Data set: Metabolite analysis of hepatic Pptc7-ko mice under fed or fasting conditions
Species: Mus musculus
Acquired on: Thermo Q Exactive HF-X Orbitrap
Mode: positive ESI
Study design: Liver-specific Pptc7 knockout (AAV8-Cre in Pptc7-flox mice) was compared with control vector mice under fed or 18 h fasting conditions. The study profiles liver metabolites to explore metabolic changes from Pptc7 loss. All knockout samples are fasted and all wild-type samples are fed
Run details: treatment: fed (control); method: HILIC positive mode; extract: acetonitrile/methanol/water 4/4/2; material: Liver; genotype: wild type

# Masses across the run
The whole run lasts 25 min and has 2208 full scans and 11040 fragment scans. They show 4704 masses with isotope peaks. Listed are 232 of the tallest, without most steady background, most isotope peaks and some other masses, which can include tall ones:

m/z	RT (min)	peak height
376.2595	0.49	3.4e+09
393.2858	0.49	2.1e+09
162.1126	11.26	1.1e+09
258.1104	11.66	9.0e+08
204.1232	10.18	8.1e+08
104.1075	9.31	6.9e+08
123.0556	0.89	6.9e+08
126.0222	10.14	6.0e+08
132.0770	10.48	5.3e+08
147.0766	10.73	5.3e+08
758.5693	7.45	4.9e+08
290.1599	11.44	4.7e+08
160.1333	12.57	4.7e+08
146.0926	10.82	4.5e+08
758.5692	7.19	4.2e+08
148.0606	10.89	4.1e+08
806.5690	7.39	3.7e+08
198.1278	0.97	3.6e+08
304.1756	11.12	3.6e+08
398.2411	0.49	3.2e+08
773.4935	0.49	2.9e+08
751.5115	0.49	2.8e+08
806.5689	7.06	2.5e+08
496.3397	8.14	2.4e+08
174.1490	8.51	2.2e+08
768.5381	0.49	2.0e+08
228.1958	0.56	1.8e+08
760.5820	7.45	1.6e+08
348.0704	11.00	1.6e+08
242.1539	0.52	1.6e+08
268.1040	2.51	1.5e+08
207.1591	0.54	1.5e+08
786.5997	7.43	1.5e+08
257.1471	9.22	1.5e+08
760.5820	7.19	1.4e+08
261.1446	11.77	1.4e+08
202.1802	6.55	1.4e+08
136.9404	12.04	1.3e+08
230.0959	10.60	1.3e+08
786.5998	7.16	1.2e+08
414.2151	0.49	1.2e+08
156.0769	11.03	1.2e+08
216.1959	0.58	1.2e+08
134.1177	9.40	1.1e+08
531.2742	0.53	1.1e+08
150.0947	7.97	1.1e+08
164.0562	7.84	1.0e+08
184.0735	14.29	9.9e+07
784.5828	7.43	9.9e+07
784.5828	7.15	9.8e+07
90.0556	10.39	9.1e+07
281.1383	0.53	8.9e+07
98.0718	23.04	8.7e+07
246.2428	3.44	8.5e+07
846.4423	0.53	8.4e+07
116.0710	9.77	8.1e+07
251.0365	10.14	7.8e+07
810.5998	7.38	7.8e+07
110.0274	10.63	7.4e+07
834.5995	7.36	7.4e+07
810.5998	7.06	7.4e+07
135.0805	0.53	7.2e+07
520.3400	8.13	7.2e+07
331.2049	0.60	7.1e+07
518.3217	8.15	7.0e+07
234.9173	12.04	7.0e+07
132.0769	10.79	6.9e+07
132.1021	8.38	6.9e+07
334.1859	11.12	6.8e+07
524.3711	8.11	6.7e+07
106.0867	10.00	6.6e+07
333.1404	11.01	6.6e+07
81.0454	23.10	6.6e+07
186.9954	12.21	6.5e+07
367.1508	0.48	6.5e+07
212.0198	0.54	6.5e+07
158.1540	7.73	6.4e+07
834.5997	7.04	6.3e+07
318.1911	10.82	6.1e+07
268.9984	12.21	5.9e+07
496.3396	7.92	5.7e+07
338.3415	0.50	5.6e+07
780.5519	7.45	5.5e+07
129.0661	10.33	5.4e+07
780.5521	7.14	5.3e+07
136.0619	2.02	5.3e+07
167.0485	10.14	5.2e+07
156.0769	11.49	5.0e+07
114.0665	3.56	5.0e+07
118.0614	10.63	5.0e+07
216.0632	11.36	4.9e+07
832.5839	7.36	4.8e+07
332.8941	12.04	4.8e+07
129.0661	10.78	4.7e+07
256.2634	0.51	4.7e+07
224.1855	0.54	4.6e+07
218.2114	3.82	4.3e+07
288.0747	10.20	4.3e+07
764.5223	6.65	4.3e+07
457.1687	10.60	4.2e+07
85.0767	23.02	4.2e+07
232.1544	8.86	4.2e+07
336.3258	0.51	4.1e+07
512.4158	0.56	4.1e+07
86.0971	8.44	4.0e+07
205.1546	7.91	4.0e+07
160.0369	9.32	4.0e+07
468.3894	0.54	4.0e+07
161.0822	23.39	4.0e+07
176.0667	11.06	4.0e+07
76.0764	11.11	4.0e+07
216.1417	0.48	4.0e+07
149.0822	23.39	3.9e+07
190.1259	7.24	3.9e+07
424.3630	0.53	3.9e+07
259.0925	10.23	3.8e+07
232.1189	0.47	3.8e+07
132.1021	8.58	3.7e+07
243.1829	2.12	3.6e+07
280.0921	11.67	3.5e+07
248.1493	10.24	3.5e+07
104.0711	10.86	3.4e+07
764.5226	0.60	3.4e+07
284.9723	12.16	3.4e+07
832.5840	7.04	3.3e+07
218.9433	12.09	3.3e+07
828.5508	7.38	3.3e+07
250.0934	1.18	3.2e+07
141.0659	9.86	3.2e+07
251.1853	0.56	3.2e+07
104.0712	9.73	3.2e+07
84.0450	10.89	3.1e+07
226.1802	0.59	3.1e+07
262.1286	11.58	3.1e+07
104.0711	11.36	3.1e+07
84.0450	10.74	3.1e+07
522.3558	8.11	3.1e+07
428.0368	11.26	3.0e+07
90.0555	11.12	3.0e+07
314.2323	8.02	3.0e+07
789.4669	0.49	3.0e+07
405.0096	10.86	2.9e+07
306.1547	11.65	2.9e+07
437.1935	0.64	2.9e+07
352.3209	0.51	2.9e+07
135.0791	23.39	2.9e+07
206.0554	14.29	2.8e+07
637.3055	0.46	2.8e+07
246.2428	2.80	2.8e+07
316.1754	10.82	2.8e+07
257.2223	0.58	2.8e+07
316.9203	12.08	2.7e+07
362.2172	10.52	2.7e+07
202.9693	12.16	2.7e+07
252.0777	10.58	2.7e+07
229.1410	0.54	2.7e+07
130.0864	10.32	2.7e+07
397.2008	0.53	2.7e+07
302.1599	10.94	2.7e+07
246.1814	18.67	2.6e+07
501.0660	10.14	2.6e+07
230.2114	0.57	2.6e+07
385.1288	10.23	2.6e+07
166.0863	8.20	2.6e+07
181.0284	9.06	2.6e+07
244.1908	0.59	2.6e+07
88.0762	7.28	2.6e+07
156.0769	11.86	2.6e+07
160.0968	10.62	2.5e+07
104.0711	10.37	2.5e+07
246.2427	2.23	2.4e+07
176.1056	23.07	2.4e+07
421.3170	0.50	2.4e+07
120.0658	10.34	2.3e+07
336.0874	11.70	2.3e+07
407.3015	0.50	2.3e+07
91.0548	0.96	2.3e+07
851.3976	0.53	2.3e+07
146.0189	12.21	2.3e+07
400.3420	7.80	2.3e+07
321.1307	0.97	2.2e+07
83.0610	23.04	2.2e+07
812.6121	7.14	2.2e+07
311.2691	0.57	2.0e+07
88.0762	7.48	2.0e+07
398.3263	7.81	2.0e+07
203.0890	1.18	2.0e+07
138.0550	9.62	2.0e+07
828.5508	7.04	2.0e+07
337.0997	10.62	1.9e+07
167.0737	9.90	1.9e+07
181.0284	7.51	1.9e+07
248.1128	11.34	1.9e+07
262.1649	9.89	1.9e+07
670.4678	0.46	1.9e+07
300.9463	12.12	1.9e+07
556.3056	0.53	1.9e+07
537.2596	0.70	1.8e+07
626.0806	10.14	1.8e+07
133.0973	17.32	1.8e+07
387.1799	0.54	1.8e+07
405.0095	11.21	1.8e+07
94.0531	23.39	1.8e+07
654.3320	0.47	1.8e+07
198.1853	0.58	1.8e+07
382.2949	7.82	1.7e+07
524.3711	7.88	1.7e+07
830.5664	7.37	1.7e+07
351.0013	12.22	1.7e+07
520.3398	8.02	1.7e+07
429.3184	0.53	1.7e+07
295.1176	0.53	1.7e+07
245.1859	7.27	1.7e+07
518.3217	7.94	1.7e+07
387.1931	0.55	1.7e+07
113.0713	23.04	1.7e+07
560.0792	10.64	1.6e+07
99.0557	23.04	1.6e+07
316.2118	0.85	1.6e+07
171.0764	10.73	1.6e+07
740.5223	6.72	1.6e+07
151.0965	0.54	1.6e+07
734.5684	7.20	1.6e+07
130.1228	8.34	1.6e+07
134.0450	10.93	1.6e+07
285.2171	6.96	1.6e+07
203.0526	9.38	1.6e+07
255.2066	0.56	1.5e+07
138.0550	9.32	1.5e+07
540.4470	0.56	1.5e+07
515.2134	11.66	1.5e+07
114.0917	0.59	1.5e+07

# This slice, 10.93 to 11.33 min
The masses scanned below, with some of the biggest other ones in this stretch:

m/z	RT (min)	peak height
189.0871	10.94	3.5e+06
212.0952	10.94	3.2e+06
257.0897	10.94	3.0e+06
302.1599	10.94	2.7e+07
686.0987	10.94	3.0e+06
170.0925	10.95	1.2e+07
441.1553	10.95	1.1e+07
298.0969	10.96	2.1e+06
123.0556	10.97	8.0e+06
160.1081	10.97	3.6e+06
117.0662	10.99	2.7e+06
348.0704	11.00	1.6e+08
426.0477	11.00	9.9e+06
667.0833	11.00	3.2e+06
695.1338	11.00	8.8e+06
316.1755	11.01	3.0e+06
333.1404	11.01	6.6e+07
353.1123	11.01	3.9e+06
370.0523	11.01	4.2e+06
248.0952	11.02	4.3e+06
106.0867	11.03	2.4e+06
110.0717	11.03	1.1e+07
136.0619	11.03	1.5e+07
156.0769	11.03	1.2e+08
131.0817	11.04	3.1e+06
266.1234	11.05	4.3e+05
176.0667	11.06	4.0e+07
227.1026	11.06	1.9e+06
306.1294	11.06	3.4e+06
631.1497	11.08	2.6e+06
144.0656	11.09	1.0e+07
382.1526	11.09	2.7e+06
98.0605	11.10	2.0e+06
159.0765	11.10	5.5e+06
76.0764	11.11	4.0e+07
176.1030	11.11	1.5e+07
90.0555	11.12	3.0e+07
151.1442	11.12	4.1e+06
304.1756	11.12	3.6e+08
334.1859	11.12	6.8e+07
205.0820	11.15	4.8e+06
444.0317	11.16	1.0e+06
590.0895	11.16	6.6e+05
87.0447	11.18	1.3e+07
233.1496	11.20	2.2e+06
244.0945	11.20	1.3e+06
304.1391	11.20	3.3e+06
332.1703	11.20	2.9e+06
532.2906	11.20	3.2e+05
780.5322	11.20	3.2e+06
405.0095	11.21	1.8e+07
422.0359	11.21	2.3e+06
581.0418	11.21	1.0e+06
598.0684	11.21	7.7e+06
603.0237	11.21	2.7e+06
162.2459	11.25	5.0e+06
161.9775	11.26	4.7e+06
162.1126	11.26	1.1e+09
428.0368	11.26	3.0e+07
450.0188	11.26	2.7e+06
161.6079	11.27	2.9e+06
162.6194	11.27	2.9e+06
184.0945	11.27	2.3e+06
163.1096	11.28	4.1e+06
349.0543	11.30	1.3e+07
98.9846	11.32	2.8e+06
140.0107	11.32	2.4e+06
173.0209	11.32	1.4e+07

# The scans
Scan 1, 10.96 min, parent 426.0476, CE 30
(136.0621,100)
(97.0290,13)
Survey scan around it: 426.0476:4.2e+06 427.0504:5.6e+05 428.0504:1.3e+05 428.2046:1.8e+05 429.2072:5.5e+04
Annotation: C11H17N5O9PS+; most likely C11H16N5O9PS as [M+H]+. No structure assigned.
Assigned peaks:
- 136.0621 C5H6N5+
- 97.0290 C5H5O2+
Structure candidates for C11H16N5O9PS [M+H]+, most likely first:
- 19% CS(=O)(=O)OP(=O)(O)OCC1OC(n2cnc3c(N)ncnc32)C(O)C1O (in silico)
- 4% Nc1ncnc2c1ncn2C1OC(COP(=O)(O)CS(=O)(=O)O)C(O)C1O
- 77% none of these

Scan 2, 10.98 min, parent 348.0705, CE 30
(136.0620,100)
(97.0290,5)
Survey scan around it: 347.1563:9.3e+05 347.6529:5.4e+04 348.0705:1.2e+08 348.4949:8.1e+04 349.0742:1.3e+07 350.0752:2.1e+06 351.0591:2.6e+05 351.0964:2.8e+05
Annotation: [M+H]+ of C10H14N5O7P; a weak lead is adenosine 5'-monophosphate, Nc1ncnc2c1ncn2C1OC(COP(=O)(O)O)C(O)C1O or something close to it.
Assigned peaks:
- 136.0620 C5H6N5+
- 97.0290 C5H5O2+
Structure candidates for C10H14N5O7P [M+H]+, most likely first:
- 44% adenosine 5'-monophosphate, Nc1ncnc2c1ncn2C1OC(COP(=O)(O)O)C(O)C1O
- 8% 2'-Adenylic acid, Nc1ncnc2c1ncn2C1OC(CO)C(O)C1OP(=O)(O)O
- 5% 3'-AMP, Nc1ncnc2c1ncn2C1OC(CO)C(OP(=O)(O)O)C1O
- 3% Alpha-adenosine monophosphate, Nc1ncnc2ncn(C3OC(COP(=O)(O)O)C(O)C3O)c12
- 40% none of these

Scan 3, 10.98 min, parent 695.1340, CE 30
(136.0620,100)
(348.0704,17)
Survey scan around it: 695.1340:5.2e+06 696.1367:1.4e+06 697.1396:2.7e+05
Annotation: Elutes with scan 2, and the two masses fit one molecule, C10H14N5O7P, as [M+H]+ there and [2M+H]+ here. The ion is then C20H29N10O14P2+.
Assigned peaks:
- 136.0620 C5H6N5+

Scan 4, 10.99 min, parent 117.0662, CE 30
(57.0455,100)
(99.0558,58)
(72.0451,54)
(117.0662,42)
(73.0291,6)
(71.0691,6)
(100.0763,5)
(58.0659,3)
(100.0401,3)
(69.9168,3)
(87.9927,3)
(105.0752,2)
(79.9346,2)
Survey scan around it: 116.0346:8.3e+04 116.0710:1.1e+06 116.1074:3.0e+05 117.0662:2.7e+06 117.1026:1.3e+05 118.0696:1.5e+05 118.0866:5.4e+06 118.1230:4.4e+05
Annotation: [M+H]+ of C4H8N2O2; best candidate, uncertain: 3-(aminomethylideneamino)propanoic acid, NC=NCCC(=O)O. Class: Carboxylic acids and derivatives.
Assigned peaks:
- 117.0662 C4H9N2O2+ precursor
- 99.0558 C4H7N2O+
- 73.0291 C3H5O2+
- 72.0451 C3H6NO+
- 57.0455 C2H5N2+
Structure candidates for C4H8N2O2 [M+H]+, most likely first:
- 52% 3-(aminomethylideneamino)propanoic acid, NC=NCCC(=O)O
- 48% none of these

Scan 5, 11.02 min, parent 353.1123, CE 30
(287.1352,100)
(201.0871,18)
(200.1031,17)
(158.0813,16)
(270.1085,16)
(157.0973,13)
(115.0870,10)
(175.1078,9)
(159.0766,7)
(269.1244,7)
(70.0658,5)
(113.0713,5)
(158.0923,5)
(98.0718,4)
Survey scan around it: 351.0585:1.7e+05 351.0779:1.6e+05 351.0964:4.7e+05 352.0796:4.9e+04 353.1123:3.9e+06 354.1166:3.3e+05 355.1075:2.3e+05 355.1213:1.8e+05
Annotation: Candidate ion formulas, none certain: C11H21N4O7S+ 0.48. Low-mass fragments fit 159.0766 C6H11N2O3+, 158.0813 C7H12NO3+, 157.0973 C7H13N2O2+, 115.0870 C5H11N2O+.

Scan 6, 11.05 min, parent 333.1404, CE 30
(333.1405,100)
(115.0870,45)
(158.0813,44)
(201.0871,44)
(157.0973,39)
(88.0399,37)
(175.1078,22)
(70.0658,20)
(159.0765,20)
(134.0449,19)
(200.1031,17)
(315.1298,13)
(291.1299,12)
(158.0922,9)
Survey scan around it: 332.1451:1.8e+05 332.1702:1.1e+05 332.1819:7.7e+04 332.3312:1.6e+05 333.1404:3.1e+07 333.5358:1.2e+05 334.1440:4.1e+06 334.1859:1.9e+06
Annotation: C12H21N4O7+; most likely C12H20N4O7 as [M+H]+. No structure assigned. Class: Carboxylic acids and derivatives.
Assigned peaks:
- 333.1405 C12H21N4O7+ precursor
- 291.1299 C10H19N4O6+
- 201.0871 C8H13N2O4+
- 200.1031 C8H14N3O3+
- 175.1078 C7H15N2O3+
- 159.0765 C6H11N2O3+
- 158.0922 C6H12N3O2+
- 158.0813 C7H12NO3+
- 157.0973 C7H13N2O2+
- 134.0449 C4H8NO4+
- 115.0870 C5H11N2O+
- 88.0399 C3H6NO2+
- 70.0658 C4H8N+
Structure candidates for C12H20N4O7 [M+H]+, most likely first:
- 22% CC(=O)NC(CCCNC(=N)NC(CC(=O)O)C(=O)O)C(=O)O (in silico)
- 78% none of these

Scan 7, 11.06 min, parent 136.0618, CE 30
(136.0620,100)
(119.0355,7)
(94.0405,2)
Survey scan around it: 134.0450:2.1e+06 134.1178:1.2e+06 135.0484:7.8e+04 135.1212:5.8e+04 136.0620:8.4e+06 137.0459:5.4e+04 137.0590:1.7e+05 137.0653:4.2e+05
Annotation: Composition C5H6N5+; not identified further. Possibly formed in the source.
Assigned peaks:
- 136.0620 C5H6N5+ precursor
- 119.0355 C5H3N4+
- 94.0405 C4H4N3+

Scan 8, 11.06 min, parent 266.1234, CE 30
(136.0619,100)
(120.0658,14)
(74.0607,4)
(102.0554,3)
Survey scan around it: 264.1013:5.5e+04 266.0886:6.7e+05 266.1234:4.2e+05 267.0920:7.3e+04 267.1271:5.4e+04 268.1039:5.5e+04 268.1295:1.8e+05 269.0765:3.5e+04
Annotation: Low-mass fragments fit 136.0619 C5H6N5+, 120.0658 C4H10NO3+. Possible markers: 136.0619 (protonated adenine). The spectrum may be mixed.

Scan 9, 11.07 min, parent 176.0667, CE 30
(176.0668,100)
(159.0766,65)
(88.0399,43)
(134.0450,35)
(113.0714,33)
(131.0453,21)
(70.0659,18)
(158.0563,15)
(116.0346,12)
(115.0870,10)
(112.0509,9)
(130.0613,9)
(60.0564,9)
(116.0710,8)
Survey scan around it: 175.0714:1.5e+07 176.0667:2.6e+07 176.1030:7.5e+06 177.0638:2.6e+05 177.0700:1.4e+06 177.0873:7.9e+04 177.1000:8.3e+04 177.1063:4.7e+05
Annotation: [M+H]+ of C5H9N3O4; best candidate, uncertain: Guanidinosuccinate, N=C(N)NC(CC(=O)O)C(=O)O. Class: Carboxylic acids and derivatives.
Assigned peaks:
- 176.0668 C5H10N3O4+ precursor
- 158.0563 C5H8N3O3+
- 134.0450 C4H8NO4+
- 131.0453 C4H7N2O3+
- 130.0613 C4H8N3O2+
- 116.0346 C4H6NO3+
- 112.0509 C4H6N3O+
- 88.0399 C3H6NO2+
- 70.0659 C4H8N+
Structure candidates for C5H9N3O4 [M+H]+, most likely first:
- 68% Guanidinosuccinate, N=C(N)NC(CC(=O)O)C(=O)O
- 32% none of these

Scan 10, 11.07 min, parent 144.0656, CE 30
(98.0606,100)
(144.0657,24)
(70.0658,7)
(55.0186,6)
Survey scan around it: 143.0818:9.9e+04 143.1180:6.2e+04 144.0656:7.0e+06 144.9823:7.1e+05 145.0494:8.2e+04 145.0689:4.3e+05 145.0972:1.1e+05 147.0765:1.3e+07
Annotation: Composition C6H10NO3+; not identified further. Possibly formed in the source.
Assigned peaks:
- 144.0657 C6H10NO3+ precursor
- 98.0606 C5H8NO+
- 70.0658 C4H8N+
- 55.0186 C3H3O+

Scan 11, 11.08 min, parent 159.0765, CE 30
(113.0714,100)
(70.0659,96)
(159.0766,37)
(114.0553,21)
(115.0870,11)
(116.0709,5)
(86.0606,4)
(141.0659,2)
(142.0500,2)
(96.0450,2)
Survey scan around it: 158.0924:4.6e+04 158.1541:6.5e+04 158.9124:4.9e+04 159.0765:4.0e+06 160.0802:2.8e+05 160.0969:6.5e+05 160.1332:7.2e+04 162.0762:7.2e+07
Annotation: Composition C6H11N2O3+; not identified further. Class: Carboxylic acids and derivatives.
Assigned peaks:
- 159.0766 C6H11N2O3+ precursor
- 116.0709 C5H10NO2+
- 115.0870 C5H11N2O+
- 114.0553 C5H8NO2+
- 113.0714 C5H9N2O+
- 70.0659 C4H8N+

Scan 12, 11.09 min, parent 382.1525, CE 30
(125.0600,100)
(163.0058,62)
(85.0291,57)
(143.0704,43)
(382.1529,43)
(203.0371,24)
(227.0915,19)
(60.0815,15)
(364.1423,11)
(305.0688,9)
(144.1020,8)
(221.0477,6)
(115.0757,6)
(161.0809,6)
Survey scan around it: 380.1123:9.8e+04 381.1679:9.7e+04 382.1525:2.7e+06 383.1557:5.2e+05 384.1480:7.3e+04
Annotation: Candidate ion formulas, none certain: C17H25N3O5P+ 0.19. Losses from the precursor: H2O to 364.1423. Low-mass fragments fit 144.1020 C7H14NO2+, 143.0704 C7H11O3+, 125.0600 C7H9O2+, 115.0757 C6H11O2+, 85.0291 C4H5O2+. Possible markers: 85.0291 (the acylcarnitine marker).

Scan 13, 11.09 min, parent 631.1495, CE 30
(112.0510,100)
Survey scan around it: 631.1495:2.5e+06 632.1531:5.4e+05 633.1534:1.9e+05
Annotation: Best ion formula, uncertain: C20H32N4O17P+.
Assigned peaks:
- 112.0510 C4H6N3O+

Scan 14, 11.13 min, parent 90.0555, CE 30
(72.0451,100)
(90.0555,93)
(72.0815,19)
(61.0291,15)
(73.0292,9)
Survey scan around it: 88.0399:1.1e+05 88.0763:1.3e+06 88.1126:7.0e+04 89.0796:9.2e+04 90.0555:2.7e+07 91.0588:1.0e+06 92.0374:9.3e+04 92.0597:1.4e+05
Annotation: C3H8NO2+; most likely C3H7NO2 as [M+H]+. No structure assigned.
Assigned peaks:
- 90.0555 C3H8NO2+ precursor
- 73.0292 C3H5O2+
- 72.0451 C3H6NO+
- 61.0291 C2H5O2+
Structure candidates for C3H7NO2 [M+H]+, most likely first:
- 18% Alanine, CC(N)C(=O)O
- 6% 1-amino-1-hydroxypropan-2-one, CC(=O)C(N)O
- 3% Lactamide, CC(O)C(N)=O
- 73% none of these

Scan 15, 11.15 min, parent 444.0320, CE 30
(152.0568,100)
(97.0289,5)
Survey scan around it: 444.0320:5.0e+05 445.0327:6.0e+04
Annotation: [M+H]+ of C10H15N5O11P2, probably Guanosine diphosphate, Nc1nc(=O)c2ncn(C3OC(COP(=O)(O)OP(=O)(O)O)C(O)C3O)c2[nH]1. Class: Purine nucleotides.
Assigned peaks:
- 97.0289 C5H5O2+
Structure candidates for C10H15N5O11P2 [M+H]+, most likely first:
- 74% Guanosine diphosphate, Nc1nc(=O)c2ncn(C3OC(COP(=O)(O)OP(=O)(O)O)C(O)C3O)c2[nH]1
- 26% none of these

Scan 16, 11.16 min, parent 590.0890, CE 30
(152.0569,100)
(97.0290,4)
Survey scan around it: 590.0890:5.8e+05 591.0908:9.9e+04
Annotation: Likely GDP-L-fucose, CC1OC(OP(=O)(O)OP(=O)(O)OCC2OC(n3cnc4c(=O)[nH]c(N)nc43)C(O)C2O)C(O)C(O)C1O or a close isomer (C16H25N5O15P2, [M+H]+). Class: Purine nucleotides.
Assigned peaks:
- 152.0569 C5H6N5O+

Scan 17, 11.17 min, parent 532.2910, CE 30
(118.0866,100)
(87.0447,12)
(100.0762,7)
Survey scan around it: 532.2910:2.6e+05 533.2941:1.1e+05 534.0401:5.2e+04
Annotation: Candidate ion formulas, none certain: C29H42NO8+ 0.72. Low-mass fragments fit 118.0866 C5H12NO2+, 100.0762 C5H10NO+, 87.0447 C4H7O2+.

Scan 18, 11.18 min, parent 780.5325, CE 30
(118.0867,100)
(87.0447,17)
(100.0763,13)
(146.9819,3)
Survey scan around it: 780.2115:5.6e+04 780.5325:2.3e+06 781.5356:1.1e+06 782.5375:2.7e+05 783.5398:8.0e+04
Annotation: Low-mass fragments fit 118.0867 C5H12NO2+, 100.0763 C5H10NO+, 87.0447 C4H7O2+.

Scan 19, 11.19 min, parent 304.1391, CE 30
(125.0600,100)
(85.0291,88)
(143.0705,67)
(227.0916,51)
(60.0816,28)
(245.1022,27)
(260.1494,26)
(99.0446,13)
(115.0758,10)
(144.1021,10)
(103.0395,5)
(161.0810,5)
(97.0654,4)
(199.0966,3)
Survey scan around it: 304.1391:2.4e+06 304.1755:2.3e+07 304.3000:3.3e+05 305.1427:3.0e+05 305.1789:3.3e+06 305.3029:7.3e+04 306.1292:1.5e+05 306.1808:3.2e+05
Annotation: Tentatively the lipid CAR 6:2;O3 (C13H21NO7, [M+H]+). The spectrum may be mixed.
Assigned peaks:
- 260.1494 C12H22NO5+
- 245.1022 C11H17O6+
- 227.0916 C11H15O5+
- 161.0810 C7H13O4+
- 144.1021 C7H14NO2+
- 143.0705 C7H11O3+
- 125.0600 C7H9O2+
- 115.0758 C6H11O2+
- 103.0395 C4H7O3+
- 99.0446 C5H7O2+
- 85.0291 C4H5O2+
- 60.0816 C3H10N+

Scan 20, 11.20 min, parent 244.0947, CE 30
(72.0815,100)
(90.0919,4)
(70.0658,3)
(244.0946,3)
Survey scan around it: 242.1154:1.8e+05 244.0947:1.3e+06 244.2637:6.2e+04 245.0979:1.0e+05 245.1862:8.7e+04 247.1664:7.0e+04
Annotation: [M+H]+ of C7H18NO6P; best candidate, uncertain: CN(C)CCOP(=O)(O)OCC(O)CO. Class: Organic phosphoric acids and derivatives.
Assigned peaks:
- 244.0946 C7H19NO6P+ precursor
- 72.0815 C4H10N+
Structure candidates for C7H18NO6P [M+H]+, most likely first:
- 53% CN(C)CCOP(=O)(O)OCC(O)CO
- 47% none of these

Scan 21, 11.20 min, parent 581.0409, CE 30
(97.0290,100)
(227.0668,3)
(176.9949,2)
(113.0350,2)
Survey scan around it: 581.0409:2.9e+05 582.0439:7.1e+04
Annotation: Likely Uridine 5'-diphosphoglucuronic acid, O=C(O)C1OC(OP(=O)(O)OP(=O)(O)OCC2OC(n3ccc(=O)[nH]c3=O)C(O)C2O)C(O)C(O)C1O or a close isomer (C15H22N2O18P2, [M+H]+). Class: Pyrimidine nucleotides.
Assigned peaks:
- 97.0290 C5H5O2+

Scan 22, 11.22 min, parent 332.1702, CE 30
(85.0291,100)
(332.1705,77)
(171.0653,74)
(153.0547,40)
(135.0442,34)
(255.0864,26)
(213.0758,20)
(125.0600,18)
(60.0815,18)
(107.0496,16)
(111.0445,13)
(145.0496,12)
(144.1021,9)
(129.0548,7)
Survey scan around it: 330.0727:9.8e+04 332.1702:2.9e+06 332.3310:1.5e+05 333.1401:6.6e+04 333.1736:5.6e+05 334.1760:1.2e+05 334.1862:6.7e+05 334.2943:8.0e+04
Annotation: Tentatively the lipid CAR 8:2;O3 (C15H25NO7, [M+H]+).
Assigned peaks:
- 332.1705 C15H26NO7+ precursor
- 255.0864 C12H15O6+
- 213.0758 C10H13O5+
- 171.0653 C8H11O4+
- 153.0547 C8H9O3+
- 145.0496 C6H9O4+
- 144.1021 C7H14NO2+
- 135.0442 C8H7O2+
- 129.0548 C6H9O3+
- 125.0600 C7H9O2+
- 111.0445 C6H7O2+
- 107.0496 C7H7O+
- 85.0291 C4H5O2+
- 60.0815 C3H10N+

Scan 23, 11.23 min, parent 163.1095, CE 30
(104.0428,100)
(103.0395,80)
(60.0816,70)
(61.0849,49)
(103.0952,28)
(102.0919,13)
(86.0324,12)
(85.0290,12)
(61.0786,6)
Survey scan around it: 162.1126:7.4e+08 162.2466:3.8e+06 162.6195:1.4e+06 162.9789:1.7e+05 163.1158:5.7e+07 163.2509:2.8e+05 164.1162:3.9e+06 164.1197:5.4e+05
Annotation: Low-mass fragments fit 103.0395 C4H7O3+, 102.0919 C5H12NO+. The spectrum may be mixed.

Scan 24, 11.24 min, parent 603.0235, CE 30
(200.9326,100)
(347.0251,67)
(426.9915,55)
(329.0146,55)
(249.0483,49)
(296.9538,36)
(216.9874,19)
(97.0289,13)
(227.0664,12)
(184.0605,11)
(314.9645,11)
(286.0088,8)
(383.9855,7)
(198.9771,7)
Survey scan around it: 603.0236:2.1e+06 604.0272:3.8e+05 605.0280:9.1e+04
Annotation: Comes out with scan 21, and together they fit one molecule, C15H22N2O18P2, as [M+H]+ there and [M+Na]+ here. So this ion is probably C15H22N2NaO18P2+.
Assigned peaks:
- 227.0664 C9H11N2O5+
- 216.9874 C5H7NaO6P+
- 198.9771 C5H5NaO5P+
- 184.0605 C8H10NO4+
- 97.0289 C5H5O2+

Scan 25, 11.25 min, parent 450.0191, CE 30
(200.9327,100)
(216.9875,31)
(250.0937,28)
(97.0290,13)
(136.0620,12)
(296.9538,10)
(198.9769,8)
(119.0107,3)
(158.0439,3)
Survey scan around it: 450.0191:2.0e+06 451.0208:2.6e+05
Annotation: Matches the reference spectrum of Adenosine 5'-diphosphate. Formula C10H15N5O10P2, ion [M+Na]+, structure Nc1ncnc2c1ncn2C1OC(COP(=O)(O)OP(=O)(O)O)C(O)C1O. Belongs to Purine nucleotides.
Assigned peaks:
- 216.9875 C5H7NaO6P+
- 198.9769 C5H5NaO5P+
- 158.0439 C5H5N5Na+
- 136.0620 C5H6N5+ protonated adenine
- 119.0107 C5H4NaO2+
- 97.0290 C5H5O2+

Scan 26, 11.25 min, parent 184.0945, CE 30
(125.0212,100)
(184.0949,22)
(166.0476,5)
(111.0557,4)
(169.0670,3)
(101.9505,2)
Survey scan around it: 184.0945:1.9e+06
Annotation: [M+Na]+ of C7H15NO3; best candidate, uncertain: Carnitine, C[N+](C)(C)CC(O)CC(=O)O.
Assigned peaks:
- 184.0949 C7H15NNaO3+ precursor
- 125.0212 C4H6NaO3+
Structure candidates for C7H16NO3 [M+Na]+, most likely first:
- 50% Carnitine, C[N+](C)(C)CC(O)CC(=O)O
- 50% none of these

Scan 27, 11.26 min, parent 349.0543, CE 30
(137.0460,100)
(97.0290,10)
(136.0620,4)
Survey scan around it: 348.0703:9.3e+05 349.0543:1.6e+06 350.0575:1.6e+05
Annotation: [M+H]+ of C10H13N4O8P; best candidate, uncertain: Inosine-5'-monophosphate, O=c1nc[nH]c2c1ncn2C1OC(COP(=O)(O)O)C(O)C1O. Class: Purine nucleotides.
Assigned peaks:
- 137.0460 C5H5N4O+
- 97.0290 C5H5O2+
Structure candidates for C10H13N4O8P [M+H]+, most likely first:
- 68% Inosine-5'-monophosphate, O=c1nc[nH]c2c1ncn2C1OC(COP(=O)(O)O)C(O)C1O
- 32% none of these

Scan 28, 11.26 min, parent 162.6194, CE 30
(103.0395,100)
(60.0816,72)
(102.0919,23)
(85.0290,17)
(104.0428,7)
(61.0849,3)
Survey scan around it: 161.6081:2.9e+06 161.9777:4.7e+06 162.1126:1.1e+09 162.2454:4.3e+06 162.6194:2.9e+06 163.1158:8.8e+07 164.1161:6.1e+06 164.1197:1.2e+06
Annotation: Unassigned. The spectrum may be mixed.

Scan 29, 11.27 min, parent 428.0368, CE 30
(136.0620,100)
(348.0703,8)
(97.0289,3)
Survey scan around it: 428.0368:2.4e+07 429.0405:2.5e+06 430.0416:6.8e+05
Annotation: Comes out with scan 25, and together they fit one molecule, C10H15N5O10P2, as [M+Na]+ there and [M+H]+ here. [M+H]+ of C10H15N5O10P2; best candidate, uncertain: Adenosine 5'-diphosphate, Nc1ncnc2c1ncn2C1OC(COP(=O)(O)OP(=O)(O)O)C(O)C1O. Class: Purine nucleotides.
Assigned peaks:
- 348.0703 C10H15N5O7P+
- 136.0620 C5H6N5+
Structure candidates for C10H15N5O10P2 [M+H]+, most likely first:
- 69% Adenosine 5'-diphosphate, Nc1ncnc2c1ncn2C1OC(COP(=O)(O)OP(=O)(O)O)C(O)C1O
- 5% Adenosine 3',5'-diphosphate, Nc1ncnc2c1ncn2C1OC(COP(=O)(O)O)C(OP(=O)(O)O)C1O
- 26% none of these

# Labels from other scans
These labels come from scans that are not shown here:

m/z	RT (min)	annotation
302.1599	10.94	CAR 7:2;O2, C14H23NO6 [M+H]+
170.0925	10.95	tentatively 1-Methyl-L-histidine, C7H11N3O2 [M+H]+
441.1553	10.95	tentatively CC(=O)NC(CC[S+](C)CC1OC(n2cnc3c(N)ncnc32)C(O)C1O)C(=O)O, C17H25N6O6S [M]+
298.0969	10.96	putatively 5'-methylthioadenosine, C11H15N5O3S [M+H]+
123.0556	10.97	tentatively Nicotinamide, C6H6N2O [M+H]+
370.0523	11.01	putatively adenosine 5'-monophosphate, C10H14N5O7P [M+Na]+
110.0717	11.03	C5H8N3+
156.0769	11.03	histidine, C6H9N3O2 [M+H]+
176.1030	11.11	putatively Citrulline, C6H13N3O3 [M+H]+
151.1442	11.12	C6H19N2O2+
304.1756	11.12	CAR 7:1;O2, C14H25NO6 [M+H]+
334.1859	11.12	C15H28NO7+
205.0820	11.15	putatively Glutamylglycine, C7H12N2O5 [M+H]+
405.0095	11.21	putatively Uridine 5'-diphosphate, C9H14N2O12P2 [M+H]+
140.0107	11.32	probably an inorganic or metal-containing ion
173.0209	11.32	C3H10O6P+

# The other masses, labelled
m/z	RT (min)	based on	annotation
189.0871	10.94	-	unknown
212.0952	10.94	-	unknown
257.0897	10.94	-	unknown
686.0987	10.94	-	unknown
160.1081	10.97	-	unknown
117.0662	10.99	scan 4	tentatively 3-(aminomethylideneamino)propanoic acid, C4H8N2O2 [M+H]+
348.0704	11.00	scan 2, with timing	probably [M+H]+ of the molecule that gives 370.0523 (putatively adenosine 5'-monophosphate)
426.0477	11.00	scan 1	probably C11H16N5O9PS [M+H]+
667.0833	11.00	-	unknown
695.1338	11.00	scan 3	C20H29N10O14P2+
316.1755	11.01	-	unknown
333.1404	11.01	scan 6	probably C12H20N4O7 [M+H]+
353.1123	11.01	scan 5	unknown
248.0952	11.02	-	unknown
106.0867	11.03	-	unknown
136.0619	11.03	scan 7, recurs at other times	C5H6N5+ (perhaps background, or a peak's tail)
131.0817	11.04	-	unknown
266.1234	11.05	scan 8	unknown
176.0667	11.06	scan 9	tentatively Guanidinosuccinate, C5H9N3O4 [M+H]+
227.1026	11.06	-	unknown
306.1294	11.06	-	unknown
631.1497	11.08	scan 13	tentatively C20H32N4O17P+
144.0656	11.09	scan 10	C6H10NO3+
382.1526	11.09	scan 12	unknown
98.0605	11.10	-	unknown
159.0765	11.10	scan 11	C6H11N2O3+
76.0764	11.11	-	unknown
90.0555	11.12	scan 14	probably C3H7NO2 [M+H]+
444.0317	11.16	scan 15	likely Guanosine diphosphate, C10H15N5O11P2 [M+H]+
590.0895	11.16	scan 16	likely GDP-L-fucose or an isomer, C16H25N5O15P2 [M+H]+
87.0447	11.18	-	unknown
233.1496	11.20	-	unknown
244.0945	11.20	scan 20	tentatively CN(C)CCOP(=O)(O)OCC(O)CO, C7H18NO6P [M+H]+
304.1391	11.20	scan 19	tentatively CAR 6:2;O3, C13H21NO7 [M+H]+ (the spectrum may be mixed)
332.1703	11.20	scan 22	tentatively CAR 8:2;O3, C15H25NO7 [M+H]+
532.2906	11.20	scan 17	unknown
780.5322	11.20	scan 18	unknown
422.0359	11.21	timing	probably [M+NH4]+ of the molecule that gives 405.0095 (putatively Uridine 5'-diphosphate)
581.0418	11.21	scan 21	likely Uridine 5'-diphosphoglucuronic acid or an isomer, C15H22N2O18P2 [M+H]+
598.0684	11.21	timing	probably [M+NH4]+ of the molecule that gives 581.0418 (likely Uridine 5'-diphosphoglucuronic acid or an isomer)
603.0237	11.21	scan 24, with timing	probably [M+Na]+ of the molecule that gives 581.0418 (likely Uridine 5'-diphosphoglucuronic acid or an isomer)
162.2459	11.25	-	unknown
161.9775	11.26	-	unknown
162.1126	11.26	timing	probably [M+H]+ of the molecule that gives 184.0945 (tentatively Carnitine)
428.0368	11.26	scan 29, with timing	probably [M+H]+ of the molecule that gives 450.0188 (putatively Adenosine 5'-diphosphate)
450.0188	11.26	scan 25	putatively Adenosine 5'-diphosphate, C10H15N5O10P2 [M+Na]+
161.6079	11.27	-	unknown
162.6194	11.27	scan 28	unknown
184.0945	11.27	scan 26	tentatively Carnitine, C7H15NO3 [M+Na]+
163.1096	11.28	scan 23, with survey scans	probably an isotope peak of 162.1126
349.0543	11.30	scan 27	tentatively Inosine-5'-monophosphate, C10H13N4O8P [M+H]+
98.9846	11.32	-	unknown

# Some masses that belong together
- At 11.01 min, 2 masses probably come from one molecule, putatively adenosine 5'-monophosphate (C10H14N5O7P): 370.0523 [M+Na]+ and 348.0704 [M+H]+.
- At 11.21 min, 3 masses probably come from one molecule, likely Uridine 5'-diphosphoglucuronic acid or an isomer (C15H22N2O18P2): 581.0418 [M+H]+, 603.0237 [M+Na]+ and 598.0684 [M+NH4]+.
- At 11.21 min, 2 masses probably come from one molecule, putatively Uridine 5'-diphosphate (C9H14N2O12P2): 405.0095 [M+H]+ and 422.0359 [M+NH4]+.
- At 11.26 min, 2 masses probably come from one molecule, putatively Adenosine 5'-diphosphate (C10H15N5O10P2): 450.0188 [M+Na]+ and 428.0368 [M+H]+.
- At 11.27 min, 2 masses probably come from one molecule, tentatively Carnitine (C7H15NO3): 184.0945 [M+Na]+ and 162.1126 [M+H]+.